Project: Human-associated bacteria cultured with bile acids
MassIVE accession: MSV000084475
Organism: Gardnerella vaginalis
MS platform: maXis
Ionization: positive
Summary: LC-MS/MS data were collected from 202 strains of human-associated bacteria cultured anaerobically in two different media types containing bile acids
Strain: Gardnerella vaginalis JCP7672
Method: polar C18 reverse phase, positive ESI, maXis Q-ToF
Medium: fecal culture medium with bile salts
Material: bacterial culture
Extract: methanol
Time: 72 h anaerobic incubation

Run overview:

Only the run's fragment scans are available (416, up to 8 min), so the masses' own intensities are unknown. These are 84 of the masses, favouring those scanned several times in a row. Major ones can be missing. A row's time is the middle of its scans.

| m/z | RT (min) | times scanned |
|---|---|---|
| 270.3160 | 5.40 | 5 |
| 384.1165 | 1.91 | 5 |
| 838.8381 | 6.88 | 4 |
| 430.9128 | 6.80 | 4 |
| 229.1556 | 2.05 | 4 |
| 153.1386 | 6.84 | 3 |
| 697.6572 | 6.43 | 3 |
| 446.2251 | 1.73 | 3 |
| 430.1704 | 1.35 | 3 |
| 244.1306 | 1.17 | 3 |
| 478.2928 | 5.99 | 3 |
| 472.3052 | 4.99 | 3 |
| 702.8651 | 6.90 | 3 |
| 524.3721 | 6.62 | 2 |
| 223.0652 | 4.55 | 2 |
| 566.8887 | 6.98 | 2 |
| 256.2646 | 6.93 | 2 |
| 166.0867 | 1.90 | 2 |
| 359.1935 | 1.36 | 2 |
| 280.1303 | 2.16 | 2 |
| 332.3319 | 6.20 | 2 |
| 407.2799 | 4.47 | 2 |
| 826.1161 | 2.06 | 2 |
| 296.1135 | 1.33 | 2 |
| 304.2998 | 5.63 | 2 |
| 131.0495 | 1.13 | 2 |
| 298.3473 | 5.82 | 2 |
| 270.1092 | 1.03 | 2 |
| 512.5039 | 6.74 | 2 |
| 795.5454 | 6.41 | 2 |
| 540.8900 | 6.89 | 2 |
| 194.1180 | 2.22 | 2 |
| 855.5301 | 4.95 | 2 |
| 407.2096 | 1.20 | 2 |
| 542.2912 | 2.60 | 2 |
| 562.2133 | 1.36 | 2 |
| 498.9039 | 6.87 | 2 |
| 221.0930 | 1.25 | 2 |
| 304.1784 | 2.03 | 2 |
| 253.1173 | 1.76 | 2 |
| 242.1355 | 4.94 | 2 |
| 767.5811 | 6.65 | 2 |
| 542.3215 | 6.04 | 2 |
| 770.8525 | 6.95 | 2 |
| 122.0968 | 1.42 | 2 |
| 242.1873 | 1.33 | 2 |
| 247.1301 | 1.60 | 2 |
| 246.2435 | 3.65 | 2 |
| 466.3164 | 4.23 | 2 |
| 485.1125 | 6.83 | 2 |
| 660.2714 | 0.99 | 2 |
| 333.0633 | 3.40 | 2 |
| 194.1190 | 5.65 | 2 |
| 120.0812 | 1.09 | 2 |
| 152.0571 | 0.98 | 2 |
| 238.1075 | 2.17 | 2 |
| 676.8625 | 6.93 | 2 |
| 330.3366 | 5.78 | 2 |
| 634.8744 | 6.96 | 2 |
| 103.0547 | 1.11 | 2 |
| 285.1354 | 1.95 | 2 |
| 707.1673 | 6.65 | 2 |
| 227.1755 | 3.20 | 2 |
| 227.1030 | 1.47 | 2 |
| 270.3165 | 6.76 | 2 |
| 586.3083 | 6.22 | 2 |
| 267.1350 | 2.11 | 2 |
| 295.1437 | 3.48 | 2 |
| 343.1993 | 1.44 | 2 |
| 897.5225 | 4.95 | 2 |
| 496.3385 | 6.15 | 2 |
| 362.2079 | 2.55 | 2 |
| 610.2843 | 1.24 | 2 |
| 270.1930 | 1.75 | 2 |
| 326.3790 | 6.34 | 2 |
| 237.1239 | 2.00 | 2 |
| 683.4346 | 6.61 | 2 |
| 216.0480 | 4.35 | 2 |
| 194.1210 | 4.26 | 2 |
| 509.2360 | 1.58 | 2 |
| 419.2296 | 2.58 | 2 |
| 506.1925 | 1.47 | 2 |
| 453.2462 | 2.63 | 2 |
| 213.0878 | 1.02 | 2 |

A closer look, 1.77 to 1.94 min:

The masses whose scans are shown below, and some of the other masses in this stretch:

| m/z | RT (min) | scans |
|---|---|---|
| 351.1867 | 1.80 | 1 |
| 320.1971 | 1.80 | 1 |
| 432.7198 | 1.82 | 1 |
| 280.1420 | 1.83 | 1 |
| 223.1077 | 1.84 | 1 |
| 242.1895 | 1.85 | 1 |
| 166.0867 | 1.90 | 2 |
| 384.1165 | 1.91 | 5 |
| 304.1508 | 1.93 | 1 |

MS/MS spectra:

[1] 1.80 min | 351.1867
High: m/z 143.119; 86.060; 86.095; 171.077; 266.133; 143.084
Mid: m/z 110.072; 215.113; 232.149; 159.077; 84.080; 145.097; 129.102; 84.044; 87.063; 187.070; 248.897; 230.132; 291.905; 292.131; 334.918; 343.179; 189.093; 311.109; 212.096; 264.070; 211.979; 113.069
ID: Low-mass fragments fit 145.097 C6H13N2O2+, 143.119 C7H15N2O+, 86.060 C4H8NO+, 84.080 C5H10N+, 84.044 C4H6NO+. No formula scored well. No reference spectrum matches.

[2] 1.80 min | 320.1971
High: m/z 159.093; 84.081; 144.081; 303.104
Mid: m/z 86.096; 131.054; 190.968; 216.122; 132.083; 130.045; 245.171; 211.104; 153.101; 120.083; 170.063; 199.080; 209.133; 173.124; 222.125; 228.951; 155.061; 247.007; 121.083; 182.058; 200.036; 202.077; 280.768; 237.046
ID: Tentative composition C17H26N3O3+. Much of the strong signal is not assigned to this ion.

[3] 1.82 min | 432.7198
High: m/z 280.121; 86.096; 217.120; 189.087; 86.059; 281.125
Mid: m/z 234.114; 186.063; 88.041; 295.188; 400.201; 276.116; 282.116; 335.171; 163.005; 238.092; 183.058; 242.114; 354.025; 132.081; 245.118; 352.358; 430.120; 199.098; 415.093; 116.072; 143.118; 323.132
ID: Low-mass fragments fit 132.081 C9H10N+, 116.072 C5H10NO2+, 86.096 C5H12N+. Commonly read as 86.096 (leucine or isoleucine immonium), though other structures fit. No formula scored well. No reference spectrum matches.

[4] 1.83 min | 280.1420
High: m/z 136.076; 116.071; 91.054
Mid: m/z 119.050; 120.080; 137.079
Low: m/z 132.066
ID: Low-mass fragments fit 120.080 C8H10N+, 116.071 C5H10NO2+, 91.054 C7H7+. Commonly read as 120.080 (phenylalanine immonium), 91.054 (benzyl or tropylium), though other structures fit. No formula scored well. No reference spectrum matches.

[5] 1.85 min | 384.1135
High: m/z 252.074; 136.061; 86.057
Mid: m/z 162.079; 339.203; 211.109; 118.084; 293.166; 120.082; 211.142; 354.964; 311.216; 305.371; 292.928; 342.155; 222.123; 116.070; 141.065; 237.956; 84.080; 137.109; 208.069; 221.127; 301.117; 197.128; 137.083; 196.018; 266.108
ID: [M+H]+ of C14H17N5O8; a weak lead is S-N6-succinyladenosine, O=C(O)CC(Nc1ncnc2c1ncn2C1OC(CO)C(O)C1O)C(=O)O or something close to it.

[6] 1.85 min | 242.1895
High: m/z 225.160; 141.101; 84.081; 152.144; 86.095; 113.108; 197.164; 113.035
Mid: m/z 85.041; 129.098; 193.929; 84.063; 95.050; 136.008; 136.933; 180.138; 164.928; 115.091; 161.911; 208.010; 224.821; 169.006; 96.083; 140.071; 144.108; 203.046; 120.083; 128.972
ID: Low-mass fragments fit 152.144 C10H18N+, 84.081 C5H10N+. Commonly read as 84.081 (lysine or pipecolate immonium), though other structures fit. No formula scored well. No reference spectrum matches.

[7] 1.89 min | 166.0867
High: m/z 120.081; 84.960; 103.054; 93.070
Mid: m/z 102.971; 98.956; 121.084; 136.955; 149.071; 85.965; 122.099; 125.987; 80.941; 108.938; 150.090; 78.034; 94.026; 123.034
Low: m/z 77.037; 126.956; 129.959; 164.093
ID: [M+H]+ of C9H11NO2, probably Phenylalanine, NC(Cc1ccccc1)C(=O)O. This scan alone may not settle the call. (p = 0.81).
Fragment ions:
78.034 = C5H4N+ (loss of C4H8O2)
93.070 = C7H9+ (*Cc1ccccc1)
103.054 = C8H7+ (loss of CH5NO2)
120.081 = C8H10N+ phenylalanine immonium
Chance of each structure for C9H11NO2 [M+H]+:
81% Phenylalanine, NC(Cc1ccccc1)C(=O)O
19% something else

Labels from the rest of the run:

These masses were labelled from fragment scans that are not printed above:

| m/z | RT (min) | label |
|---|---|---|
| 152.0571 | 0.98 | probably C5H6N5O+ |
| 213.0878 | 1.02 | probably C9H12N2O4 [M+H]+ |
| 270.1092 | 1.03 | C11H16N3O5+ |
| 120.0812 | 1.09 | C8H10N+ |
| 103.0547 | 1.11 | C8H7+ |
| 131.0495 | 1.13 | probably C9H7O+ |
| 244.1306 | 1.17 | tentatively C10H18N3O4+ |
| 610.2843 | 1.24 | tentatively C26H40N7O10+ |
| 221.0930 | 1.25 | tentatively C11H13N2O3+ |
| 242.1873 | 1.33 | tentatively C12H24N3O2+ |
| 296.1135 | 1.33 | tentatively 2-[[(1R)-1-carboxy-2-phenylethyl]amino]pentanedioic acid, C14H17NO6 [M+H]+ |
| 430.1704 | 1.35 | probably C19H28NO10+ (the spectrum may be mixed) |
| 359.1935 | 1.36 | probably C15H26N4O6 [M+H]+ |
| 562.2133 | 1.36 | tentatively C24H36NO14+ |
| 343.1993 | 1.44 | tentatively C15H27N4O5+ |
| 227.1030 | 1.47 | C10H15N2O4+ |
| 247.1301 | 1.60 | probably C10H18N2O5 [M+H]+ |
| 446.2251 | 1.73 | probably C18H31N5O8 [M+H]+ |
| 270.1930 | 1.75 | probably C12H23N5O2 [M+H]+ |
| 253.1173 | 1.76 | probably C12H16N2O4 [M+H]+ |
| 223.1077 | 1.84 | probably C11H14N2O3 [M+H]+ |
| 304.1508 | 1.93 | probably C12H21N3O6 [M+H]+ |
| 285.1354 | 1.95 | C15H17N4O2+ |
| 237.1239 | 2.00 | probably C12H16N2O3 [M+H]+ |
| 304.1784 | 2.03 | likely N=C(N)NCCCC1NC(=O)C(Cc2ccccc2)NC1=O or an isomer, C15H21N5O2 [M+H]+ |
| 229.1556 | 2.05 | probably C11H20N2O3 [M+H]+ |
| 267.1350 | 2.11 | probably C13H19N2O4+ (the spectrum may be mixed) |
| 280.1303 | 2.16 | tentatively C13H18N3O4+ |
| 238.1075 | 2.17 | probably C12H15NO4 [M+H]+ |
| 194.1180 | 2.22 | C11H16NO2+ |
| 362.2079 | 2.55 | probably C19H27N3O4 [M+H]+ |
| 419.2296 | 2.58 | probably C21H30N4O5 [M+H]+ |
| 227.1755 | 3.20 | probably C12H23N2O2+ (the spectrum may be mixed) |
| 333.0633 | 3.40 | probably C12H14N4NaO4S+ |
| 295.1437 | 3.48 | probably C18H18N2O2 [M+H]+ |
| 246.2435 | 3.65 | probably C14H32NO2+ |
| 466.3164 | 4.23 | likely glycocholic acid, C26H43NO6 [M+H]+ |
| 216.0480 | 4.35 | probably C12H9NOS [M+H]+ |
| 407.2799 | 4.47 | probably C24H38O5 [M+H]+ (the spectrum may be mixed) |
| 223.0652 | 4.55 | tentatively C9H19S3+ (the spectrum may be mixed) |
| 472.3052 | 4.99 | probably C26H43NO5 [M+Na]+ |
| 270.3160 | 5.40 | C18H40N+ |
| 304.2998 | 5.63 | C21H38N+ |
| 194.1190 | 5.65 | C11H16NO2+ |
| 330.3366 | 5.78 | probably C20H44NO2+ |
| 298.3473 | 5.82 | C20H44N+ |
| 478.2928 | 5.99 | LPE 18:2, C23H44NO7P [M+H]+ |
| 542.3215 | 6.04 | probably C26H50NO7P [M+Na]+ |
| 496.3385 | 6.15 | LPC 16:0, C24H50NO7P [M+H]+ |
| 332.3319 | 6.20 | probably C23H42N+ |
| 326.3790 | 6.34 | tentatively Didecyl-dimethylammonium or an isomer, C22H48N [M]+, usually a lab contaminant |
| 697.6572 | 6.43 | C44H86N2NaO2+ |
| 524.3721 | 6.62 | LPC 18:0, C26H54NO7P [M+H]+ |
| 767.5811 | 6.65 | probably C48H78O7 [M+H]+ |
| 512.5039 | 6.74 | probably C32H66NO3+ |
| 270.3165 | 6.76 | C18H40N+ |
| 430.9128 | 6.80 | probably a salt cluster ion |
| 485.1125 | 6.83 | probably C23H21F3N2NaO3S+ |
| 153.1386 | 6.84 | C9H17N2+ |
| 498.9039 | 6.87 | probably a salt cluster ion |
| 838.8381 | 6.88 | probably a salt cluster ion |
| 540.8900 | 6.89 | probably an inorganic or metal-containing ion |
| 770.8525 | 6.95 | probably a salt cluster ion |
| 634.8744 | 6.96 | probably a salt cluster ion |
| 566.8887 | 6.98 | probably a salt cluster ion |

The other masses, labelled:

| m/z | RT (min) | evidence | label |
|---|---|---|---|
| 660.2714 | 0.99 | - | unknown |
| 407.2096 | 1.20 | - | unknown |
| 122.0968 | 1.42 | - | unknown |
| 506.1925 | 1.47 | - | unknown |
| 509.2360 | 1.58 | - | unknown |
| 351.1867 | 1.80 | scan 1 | unknown |
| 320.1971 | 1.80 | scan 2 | tentatively C17H26N3O3+ (the spectrum may be mixed) |
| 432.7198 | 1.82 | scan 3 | unknown |
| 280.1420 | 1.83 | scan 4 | unknown |
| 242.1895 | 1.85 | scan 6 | unknown |
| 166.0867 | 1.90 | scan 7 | likely Phenylalanine, C9H11NO2 [M+H]+ |
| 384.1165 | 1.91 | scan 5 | tentatively S-N6-succinyladenosine or an isomer, C14H17N5O8 [M+H]+ |
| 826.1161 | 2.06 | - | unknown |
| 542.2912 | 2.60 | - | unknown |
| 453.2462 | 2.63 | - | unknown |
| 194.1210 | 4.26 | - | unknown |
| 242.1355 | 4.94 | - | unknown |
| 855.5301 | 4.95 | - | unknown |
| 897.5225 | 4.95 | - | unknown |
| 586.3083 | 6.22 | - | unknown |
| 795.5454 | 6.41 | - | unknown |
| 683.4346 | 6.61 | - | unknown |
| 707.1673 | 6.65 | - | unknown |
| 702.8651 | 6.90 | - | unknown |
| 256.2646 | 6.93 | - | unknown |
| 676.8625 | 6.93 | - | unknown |